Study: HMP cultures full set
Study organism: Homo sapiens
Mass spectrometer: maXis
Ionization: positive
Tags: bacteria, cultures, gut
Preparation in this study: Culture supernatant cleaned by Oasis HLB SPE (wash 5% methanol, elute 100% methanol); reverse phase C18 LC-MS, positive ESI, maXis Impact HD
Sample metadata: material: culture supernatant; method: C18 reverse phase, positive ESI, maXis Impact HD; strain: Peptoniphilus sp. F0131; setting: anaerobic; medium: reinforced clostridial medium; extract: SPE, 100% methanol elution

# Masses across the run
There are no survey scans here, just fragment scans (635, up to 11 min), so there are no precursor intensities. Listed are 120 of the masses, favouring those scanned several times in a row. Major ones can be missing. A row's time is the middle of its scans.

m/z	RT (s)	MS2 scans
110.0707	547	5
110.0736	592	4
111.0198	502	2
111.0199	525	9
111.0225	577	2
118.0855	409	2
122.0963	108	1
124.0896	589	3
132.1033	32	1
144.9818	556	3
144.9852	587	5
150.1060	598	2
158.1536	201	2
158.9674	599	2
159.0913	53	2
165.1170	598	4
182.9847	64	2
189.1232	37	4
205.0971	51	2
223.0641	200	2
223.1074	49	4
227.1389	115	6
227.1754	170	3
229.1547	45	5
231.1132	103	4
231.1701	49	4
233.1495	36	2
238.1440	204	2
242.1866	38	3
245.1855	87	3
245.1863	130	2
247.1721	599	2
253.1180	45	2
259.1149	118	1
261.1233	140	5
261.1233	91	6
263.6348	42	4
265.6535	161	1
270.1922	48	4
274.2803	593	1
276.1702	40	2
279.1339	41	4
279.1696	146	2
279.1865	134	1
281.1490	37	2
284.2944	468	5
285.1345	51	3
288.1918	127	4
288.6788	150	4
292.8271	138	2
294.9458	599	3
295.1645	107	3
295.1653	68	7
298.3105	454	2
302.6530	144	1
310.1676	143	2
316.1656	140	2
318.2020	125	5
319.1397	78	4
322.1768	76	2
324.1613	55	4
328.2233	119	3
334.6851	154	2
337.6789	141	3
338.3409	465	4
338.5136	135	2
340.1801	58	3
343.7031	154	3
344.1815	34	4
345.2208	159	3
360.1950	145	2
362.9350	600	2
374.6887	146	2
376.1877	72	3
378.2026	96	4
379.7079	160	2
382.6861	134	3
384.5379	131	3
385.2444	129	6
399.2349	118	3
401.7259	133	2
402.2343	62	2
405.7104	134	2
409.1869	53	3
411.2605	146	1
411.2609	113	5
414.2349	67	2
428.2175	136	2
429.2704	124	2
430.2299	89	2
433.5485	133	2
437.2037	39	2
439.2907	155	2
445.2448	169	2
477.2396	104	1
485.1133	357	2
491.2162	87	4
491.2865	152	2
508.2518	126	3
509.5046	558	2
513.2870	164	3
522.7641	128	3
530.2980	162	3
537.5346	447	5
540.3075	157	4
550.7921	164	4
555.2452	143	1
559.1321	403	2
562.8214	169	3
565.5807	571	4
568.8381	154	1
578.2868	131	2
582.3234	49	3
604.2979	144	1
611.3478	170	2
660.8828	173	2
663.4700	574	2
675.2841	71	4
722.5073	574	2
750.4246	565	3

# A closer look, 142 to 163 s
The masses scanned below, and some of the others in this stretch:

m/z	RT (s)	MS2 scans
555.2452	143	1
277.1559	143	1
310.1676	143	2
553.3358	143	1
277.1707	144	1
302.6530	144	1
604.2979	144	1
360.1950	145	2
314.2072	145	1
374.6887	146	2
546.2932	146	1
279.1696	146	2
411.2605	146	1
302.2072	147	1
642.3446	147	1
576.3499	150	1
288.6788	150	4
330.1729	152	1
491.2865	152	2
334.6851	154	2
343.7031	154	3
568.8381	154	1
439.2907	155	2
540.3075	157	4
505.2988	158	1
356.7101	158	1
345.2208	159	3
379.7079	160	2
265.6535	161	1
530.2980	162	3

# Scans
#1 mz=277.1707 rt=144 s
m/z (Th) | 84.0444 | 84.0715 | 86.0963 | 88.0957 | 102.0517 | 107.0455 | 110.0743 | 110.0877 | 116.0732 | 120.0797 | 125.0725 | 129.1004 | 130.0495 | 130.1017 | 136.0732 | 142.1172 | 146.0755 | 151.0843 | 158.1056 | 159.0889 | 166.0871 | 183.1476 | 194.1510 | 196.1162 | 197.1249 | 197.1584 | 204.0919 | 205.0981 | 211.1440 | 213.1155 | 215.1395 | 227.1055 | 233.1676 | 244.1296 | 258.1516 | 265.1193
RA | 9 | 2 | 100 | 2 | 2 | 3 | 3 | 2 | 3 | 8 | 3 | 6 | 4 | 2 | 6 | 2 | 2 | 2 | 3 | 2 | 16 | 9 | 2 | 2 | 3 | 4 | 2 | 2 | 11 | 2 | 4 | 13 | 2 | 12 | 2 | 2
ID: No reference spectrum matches. Candidate ion formulas, none certain: C19H21N2+ 0.29. Low-mass fragments fit 86.0963 C5H12N+, 84.0444 C4H6NO+.

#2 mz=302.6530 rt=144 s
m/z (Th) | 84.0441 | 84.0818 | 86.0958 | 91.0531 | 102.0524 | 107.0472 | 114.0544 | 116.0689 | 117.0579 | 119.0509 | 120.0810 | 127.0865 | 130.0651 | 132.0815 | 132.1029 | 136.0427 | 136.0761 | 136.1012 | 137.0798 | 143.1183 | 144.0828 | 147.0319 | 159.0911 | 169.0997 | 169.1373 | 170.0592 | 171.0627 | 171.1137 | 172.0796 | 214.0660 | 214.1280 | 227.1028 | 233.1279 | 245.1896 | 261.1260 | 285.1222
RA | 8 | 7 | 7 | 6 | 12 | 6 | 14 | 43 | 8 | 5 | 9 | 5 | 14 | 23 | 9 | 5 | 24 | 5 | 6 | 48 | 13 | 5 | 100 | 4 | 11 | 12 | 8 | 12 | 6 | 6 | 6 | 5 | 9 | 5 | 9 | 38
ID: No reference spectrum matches. Formula: undetermined. Low-mass fragments fit 86.0958 C5H12N+, 84.0441 C4H6NO+.

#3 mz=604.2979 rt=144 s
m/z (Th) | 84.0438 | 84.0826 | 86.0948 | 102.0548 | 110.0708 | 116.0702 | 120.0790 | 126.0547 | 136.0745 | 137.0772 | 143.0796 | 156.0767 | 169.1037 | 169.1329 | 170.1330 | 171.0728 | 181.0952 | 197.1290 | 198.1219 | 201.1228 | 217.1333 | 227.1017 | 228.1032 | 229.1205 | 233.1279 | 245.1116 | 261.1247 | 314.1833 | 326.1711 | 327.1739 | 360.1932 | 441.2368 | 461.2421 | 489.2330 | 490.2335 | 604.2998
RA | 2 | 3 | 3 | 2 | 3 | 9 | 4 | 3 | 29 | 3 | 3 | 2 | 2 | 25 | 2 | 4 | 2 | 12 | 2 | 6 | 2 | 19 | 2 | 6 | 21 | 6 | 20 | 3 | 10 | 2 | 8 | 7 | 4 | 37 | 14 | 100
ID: Likely beta-casochemotide-1, CC(C)C(NC(=O)C1CCCN1C(=O)C(N)Cc1ccc(O)cc1)C(=O)NC(CCC(=O)O)C(=O)N1CCCC1C(=O)O or a close isomer (C29H41N5O9, [M+H]+). Confidence 0.76. Class: Polypeptides.
Peaks: m/z 604.2998 precursor; m/z 489.2330 C24H33N4O7+; m/z 461.2421 C28H33N2O4+; m/z 441.2368 C25H33N2O5+; m/z 360.1932 C24H26NO2+; m/z 245.1116 C10H17N2O5+; m/z 233.1279 C13H17N2O2+; m/z 229.1205 C15H17O2+; m/z 227.1017 C10H15N2O4+; m/z 217.1333 C13H17N2O+; m/z 201.1228 C9H17N2O3+; m/z 198.1219 C9H16N3O2+; m/z 197.1290 C10H17N2O2+; m/z 169.1329 C9H17N2O+; m/z 156.0767 C6H10N3O2+; m/z 136.0745 C8H10NO+; m/z 126.0547 C6H8NO2+; m/z 116.0702 C5H10NO2+; m/z 110.0708 C5H8N3+; m/z 102.0548 C4H8NO2+; m/z 86.0948 C5H12N+; m/z 84.0438 C4H6NO+

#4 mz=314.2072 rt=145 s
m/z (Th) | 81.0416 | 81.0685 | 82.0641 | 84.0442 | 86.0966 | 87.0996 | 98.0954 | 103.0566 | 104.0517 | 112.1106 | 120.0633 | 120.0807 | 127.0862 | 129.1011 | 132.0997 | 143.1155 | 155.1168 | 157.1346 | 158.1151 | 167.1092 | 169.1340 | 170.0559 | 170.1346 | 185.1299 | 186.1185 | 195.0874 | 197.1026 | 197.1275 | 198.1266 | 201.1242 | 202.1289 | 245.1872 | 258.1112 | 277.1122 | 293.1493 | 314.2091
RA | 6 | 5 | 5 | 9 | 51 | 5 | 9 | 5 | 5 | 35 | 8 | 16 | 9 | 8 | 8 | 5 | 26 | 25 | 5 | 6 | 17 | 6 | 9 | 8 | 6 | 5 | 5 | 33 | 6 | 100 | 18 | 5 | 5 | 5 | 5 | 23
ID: Ion formula C15H28N3O4+; adduct and structure open. Confidence 0.97. Class: Carboxylic acids and derivatives. A better scan would help confirm this.
Peaks: m/z 314.2091 precursor; m/z 201.1242 C12H15N3+•; m/z 198.1266 C14H16N+; m/z 197.1275 C10H17N2O2+; m/z 170.0559 C6H8N3O3+; m/z 169.1340 C9H17N2O+; m/z 155.1168 C8H15N2O+; m/z 129.1011 C6H13N2O+; m/z 127.0862 C6H11N2O+; m/z 120.0807 C8H10N+; m/z 112.1106 C7H14N+; m/z 98.0954 C6H12N+; m/z 86.0966 C5H12N+; m/z 84.0442 C4H6NO+; m/z 82.0641 C5H8N+; m/z 81.0685 C6H9+

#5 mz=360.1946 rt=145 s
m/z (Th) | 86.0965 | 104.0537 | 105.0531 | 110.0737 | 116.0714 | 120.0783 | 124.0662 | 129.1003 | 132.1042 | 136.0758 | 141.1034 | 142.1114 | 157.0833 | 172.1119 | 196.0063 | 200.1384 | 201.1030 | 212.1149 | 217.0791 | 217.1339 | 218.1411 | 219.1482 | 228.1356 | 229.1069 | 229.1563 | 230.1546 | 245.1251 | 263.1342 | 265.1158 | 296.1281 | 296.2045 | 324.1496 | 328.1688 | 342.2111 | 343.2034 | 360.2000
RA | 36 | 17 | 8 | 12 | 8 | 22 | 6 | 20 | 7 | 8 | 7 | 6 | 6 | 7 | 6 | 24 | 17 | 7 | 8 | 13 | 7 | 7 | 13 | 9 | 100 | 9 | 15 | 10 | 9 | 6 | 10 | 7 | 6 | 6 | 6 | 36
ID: Ion C16H30N3O4S+, likely [M+H]+ of C16H29N3O4S; structure open. A better scan would help confirm this. Confidence 0.78.
Peaks: m/z 328.1688 C15H26N3O3S+ (loss of CH4O); m/z 296.1281 C15H22NO3S+; m/z 263.1342 C15H21NOS+•; m/z 229.1563 C14H19N3+•; m/z 228.1356 C15H18NO+; m/z 219.1482 C13H19N2O+; m/z 217.1339 C13H17N2O+; m/z 200.1384 C9H18N3O2+; m/z 196.0063 C8H6NO3S+; m/z 172.1119 C12H14N+; m/z 136.0758 C8H10NO+; m/z 86.0965 C5H12N+
Possible structures for C16H29N3O4S [M+H]+ (probability): 21% Met-Pro-Ile, CCC(C)C(NC(=O)C1CCCN1C(=O)C(N)CCSC)C(=O)O; 11% Met-Ile-Pro, CCC(C)C(NC(=O)C(N)CCSC)C(=O)N1CCCC1C(=O)O; 6% Met-Leu-Pro, CSCCC(N)C(=O)NC(CC(C)C)C(=O)N1CCCC1C(=O)O; 6% Met-Pro-Leu, CSCCC(N)C(=O)N1CCCC1C(=O)NC(CC(C)C)C(=O)O; 56% something else

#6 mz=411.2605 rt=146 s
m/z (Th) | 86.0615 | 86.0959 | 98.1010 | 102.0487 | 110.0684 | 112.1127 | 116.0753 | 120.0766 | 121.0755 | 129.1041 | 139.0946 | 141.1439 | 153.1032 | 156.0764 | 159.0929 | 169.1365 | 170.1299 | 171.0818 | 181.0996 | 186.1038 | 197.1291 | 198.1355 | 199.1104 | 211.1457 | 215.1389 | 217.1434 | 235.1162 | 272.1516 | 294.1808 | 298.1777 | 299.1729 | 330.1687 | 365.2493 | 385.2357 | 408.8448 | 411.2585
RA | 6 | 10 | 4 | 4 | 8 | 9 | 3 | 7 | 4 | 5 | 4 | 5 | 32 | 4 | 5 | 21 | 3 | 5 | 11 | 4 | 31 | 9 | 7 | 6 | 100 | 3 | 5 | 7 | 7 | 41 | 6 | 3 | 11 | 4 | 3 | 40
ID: Ion C20H35N4O5+, likely [M+H]+ of C20H34N4O5; structure open. Confidence 0.87.
Peaks: m/z 411.2585 precursor; m/z 299.1729 C18H23N2O2+; m/z 298.1777 C19H24NO2+; m/z 294.1808 C15H24N3O3+; m/z 235.1162 C11H15N4O2+; m/z 215.1389 C10H19N2O3+; m/z 211.1457 C16H19+; m/z 199.1104 C14H15O+; m/z 197.1291 C10H17N2O2+; m/z 181.0996 C14H13+; m/z 156.0764 C6H10N3O2+; m/z 121.0755 C7H9N2+; m/z 120.0766 C3H10N3O2+; m/z 112.1127 C7H14N+; m/z 86.0959 C5H12N+

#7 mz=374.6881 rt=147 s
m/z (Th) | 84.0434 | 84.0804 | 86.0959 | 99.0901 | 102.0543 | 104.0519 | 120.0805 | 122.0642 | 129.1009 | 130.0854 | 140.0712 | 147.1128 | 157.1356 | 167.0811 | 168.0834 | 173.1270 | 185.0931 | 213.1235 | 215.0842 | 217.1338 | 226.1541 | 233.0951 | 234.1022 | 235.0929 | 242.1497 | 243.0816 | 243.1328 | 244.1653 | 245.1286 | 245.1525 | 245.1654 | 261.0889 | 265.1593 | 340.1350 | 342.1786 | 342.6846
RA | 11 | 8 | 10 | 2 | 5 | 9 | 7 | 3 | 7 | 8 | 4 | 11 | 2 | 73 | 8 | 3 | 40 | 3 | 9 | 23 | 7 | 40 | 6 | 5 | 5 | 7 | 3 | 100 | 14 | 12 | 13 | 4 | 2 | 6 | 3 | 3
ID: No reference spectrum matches. Formula: undetermined. Low-mass fragments fit 120.0805 C8H10N+, 102.0543 C4H8NO2+, 86.0959 C5H12N+, 84.0804 C5H10N+.

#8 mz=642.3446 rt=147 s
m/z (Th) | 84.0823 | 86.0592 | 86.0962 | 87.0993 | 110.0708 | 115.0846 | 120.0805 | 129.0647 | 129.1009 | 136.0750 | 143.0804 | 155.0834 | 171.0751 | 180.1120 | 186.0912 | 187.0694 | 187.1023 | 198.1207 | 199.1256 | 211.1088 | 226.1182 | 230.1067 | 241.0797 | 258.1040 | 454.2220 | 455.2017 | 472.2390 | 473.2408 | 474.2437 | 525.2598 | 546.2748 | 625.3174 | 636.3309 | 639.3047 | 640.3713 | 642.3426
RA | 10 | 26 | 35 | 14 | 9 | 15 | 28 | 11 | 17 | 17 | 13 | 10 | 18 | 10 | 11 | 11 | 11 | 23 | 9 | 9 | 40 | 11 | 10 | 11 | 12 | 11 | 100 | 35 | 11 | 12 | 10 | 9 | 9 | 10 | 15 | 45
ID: Ion C28H48N7O10+, likely [M+H]+ of C28H47N7O10; structure open. Confidence 0.88.
Peaks: m/z 642.3426 precursor; m/z 625.3174 C28H45N6O10+ (loss of NH3); m/z 546.2748 C23H40N5O10+ (loss of C5H8N2); m/z 525.2598 C27H35N5O6+•; m/z 258.1040 C5H16N5O7+; m/z 230.1067 C18H14+•; m/z 226.1182 C10H16N3O3+; m/z 198.1207 C7H14N6O+•; m/z 186.0912 C12H12NO+; m/z 180.1120 C9H14N3O+; m/z 171.0751 C7H11N2O3+; m/z 143.0804 C6H11N2O2+; m/z 136.0750 C8H10NO+; m/z 129.1009 C6H13N2O+; m/z 129.0647 C5H9N2O2+; m/z 120.0805 C8H10N+; m/z 110.0708 C5H8N3+; m/z 86.0962 C5H12N+; m/z 86.0592 C4H8NO+

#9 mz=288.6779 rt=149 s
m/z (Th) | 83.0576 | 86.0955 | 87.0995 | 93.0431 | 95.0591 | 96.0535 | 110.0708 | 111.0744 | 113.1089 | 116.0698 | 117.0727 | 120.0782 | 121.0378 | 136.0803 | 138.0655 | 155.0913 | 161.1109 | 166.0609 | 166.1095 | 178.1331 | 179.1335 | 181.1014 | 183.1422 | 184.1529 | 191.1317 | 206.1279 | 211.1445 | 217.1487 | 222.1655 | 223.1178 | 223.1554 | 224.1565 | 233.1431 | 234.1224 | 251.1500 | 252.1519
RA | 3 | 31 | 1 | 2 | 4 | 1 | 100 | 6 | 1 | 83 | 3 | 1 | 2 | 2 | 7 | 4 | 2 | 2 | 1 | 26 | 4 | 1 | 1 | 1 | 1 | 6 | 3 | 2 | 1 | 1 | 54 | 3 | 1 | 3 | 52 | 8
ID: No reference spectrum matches. Formula: undetermined. Low-mass fragments fit 86.0955 C5H12N+.

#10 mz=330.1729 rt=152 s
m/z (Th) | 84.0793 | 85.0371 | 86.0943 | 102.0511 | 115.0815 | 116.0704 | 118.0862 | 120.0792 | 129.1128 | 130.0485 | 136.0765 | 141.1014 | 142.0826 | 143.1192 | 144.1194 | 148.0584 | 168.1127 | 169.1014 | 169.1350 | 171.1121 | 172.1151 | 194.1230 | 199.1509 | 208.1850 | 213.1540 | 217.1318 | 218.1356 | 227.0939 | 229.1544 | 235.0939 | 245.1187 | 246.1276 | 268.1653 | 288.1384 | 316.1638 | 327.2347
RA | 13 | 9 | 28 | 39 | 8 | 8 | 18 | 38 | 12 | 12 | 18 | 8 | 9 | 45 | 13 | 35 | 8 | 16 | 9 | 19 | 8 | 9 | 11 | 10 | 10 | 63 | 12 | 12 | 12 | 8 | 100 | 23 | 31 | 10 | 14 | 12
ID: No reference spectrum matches. Formula: undetermined. Low-mass fragments fit 169.1014 C13H13+, 118.0862 C5H12NO2+, 116.0704 C5H10NO2+, 84.0793 C5H10N+.

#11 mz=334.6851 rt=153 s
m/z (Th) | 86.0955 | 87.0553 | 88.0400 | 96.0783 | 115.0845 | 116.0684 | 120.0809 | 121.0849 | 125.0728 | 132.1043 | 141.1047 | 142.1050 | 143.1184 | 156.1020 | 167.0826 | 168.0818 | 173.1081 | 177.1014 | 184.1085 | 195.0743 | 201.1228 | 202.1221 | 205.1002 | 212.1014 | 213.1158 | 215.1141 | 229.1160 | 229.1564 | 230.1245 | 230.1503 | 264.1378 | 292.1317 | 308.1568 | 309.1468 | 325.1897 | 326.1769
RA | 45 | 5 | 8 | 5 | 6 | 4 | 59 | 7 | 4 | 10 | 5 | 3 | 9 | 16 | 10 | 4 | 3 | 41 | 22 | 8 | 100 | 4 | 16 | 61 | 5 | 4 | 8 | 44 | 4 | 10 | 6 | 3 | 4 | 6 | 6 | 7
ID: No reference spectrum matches. Formula: undetermined. Low-mass fragments fit 120.0809 C8H10N+, 88.0400 C3H6NO2+, 86.0955 C5H12N+.

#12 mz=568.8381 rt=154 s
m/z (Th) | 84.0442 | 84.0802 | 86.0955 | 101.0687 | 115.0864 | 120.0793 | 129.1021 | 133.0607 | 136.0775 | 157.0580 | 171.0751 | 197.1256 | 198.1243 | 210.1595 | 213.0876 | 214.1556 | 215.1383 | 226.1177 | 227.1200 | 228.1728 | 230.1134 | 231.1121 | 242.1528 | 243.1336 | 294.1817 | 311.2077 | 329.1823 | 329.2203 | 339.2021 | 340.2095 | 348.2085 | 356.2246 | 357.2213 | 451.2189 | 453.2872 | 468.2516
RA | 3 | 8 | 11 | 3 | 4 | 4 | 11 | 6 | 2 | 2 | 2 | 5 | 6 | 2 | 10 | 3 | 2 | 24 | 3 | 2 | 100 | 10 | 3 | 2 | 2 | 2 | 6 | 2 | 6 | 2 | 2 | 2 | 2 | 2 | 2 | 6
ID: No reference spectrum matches. Formula: undetermined. Low-mass fragments fit 86.0955 C5H12N+, 84.0802 C5H10N+.

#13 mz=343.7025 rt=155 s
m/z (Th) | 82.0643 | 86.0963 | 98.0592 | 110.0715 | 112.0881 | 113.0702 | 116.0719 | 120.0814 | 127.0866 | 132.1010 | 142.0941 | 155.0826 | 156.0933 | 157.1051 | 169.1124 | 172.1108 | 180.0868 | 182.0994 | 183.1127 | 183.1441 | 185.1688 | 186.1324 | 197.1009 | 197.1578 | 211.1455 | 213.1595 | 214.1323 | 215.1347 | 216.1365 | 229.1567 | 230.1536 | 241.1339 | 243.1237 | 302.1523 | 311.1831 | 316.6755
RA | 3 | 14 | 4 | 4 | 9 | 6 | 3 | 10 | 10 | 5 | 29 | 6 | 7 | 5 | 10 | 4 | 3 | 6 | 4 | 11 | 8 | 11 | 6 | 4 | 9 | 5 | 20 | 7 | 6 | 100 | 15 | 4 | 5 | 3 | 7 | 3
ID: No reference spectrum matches. Formula: undetermined. Low-mass fragments fit 120.0814 C8H10N+, 113.0702 C5H9N2O+, 86.0963 C5H12N+.

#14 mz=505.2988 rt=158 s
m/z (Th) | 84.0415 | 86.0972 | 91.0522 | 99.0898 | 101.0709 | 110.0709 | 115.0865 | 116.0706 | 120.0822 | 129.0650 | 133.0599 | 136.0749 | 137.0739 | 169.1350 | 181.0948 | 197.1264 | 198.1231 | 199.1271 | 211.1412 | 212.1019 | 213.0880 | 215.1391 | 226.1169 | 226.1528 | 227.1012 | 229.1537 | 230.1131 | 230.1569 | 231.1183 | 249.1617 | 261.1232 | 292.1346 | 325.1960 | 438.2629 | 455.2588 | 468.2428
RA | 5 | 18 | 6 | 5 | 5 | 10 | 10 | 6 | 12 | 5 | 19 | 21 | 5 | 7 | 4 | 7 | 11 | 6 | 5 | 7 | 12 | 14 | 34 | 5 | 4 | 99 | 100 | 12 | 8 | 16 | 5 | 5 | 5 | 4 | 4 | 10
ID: Best ion formula, uncertain: C26H41N4O6+. Confidence 0.56.
Peaks: m/z 261.1232 C14H17N2O3+; m/z 249.1617 C19H21+; m/z 230.1131 C9H16N3O4+; m/z 229.1537 C11H21N2O3+; m/z 227.1012 C10H15N2O4+; m/z 226.1528 C11H20N3O2+; m/z 226.1169 C10H16N3O3+; m/z 215.1391 C10H19N2O3+; m/z 213.0880 C12H11N3O+•; m/z 212.1019 C9H14N3O3+; m/z 198.1231 C9H16N3O2+; m/z 197.1264 C10H17N2O2+; m/z 136.0749 C8H10NO+; m/z 133.0599 C4H9N2O3+; m/z 129.0650 C5H9N2O2+; m/z 116.0706 C5H10NO2+; m/z 115.0865 C5H11N2O+; m/z 110.0709 C5H8N3+; m/z 101.0709 C4H9N2O+; m/z 86.0972 C5H12N+

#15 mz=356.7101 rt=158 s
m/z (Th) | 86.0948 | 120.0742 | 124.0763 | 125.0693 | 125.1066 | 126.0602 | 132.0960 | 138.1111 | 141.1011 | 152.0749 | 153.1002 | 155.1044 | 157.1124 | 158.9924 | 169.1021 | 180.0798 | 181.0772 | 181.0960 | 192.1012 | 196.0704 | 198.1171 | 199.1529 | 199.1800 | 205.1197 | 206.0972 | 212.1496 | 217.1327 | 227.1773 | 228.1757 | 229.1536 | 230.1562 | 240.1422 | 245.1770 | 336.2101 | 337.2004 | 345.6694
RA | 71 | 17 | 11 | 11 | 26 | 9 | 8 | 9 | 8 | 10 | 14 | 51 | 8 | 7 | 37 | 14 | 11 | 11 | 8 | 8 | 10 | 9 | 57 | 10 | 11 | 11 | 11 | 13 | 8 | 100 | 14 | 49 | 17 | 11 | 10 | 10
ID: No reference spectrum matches. Formula: undetermined. Low-mass fragments fit 125.1066 C7H13N2+, 124.0763 C7H10NO+, 86.0948 C5H12N+.

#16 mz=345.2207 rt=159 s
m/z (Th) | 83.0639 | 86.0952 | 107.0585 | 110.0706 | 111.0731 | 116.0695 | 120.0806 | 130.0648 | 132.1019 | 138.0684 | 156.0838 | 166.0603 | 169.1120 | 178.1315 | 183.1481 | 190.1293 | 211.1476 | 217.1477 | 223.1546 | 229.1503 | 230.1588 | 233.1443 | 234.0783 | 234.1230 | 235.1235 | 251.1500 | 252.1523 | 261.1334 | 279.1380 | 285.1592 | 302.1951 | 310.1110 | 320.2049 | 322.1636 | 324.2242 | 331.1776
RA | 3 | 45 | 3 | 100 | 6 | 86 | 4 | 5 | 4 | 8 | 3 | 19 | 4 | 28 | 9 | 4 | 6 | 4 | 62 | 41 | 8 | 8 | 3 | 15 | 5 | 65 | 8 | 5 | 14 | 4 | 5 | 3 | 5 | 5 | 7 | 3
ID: Reads as magnesium adduct ion (MgC13H34N2O5Na+). Confidence 0.51.

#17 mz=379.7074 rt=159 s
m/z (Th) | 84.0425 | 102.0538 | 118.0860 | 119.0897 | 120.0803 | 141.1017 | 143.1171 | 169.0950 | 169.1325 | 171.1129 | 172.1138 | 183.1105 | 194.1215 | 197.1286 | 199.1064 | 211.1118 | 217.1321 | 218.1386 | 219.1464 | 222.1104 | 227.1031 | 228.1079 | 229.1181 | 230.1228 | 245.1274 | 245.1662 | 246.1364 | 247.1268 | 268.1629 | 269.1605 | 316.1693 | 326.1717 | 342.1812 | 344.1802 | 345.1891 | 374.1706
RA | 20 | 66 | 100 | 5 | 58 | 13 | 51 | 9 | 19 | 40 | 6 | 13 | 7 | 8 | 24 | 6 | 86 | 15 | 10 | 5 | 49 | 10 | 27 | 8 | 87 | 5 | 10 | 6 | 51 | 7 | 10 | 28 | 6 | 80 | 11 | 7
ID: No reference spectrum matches. Formula: undetermined. Low-mass fragments fit 120.0803 C8H10N+, 118.0860 C5H12NO2+, 102.0538 C4H8NO2+.

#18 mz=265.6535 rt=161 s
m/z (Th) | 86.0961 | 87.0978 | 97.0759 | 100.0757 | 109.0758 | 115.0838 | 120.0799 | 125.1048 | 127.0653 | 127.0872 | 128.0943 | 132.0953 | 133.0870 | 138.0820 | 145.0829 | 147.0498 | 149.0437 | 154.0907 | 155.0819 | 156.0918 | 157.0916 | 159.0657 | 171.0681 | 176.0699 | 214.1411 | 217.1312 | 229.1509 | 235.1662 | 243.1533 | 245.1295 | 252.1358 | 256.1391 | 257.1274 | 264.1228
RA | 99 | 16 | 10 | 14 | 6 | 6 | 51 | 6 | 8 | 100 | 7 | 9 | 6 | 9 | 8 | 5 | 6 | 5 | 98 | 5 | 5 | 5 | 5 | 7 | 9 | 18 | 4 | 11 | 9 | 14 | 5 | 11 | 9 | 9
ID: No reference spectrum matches. Formula: undetermined.

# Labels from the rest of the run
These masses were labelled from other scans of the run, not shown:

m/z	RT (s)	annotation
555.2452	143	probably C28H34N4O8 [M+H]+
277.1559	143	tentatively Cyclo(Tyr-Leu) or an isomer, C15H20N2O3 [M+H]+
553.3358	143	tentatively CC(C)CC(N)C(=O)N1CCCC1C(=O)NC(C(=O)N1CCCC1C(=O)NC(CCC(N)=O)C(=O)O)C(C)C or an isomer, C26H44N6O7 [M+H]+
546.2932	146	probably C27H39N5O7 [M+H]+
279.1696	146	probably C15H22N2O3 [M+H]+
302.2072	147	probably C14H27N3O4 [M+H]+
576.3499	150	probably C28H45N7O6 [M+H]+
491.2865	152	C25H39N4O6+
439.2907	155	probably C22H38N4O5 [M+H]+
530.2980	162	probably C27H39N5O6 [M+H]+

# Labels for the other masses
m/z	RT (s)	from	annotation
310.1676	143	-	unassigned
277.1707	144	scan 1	unassigned
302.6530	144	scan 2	unassigned
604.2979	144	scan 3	likely beta-casochemotide-1 or an isomer, C29H41N5O9 [M+H]+
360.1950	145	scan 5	probably C16H29N3O4S [M+H]+
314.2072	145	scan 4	probably C15H28N3O4+
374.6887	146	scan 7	unassigned
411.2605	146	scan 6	probably C20H34N4O5 [M+H]+
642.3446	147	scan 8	probably C28H47N7O10 [M+H]+
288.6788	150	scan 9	unassigned
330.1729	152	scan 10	unassigned
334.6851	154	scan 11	unassigned
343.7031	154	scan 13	unassigned
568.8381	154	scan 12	unassigned
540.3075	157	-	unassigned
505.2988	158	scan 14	tentatively C26H41N4O6+
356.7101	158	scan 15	unassigned
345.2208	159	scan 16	probably a magnesium adduct ion
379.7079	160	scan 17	unassigned
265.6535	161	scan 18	unassigned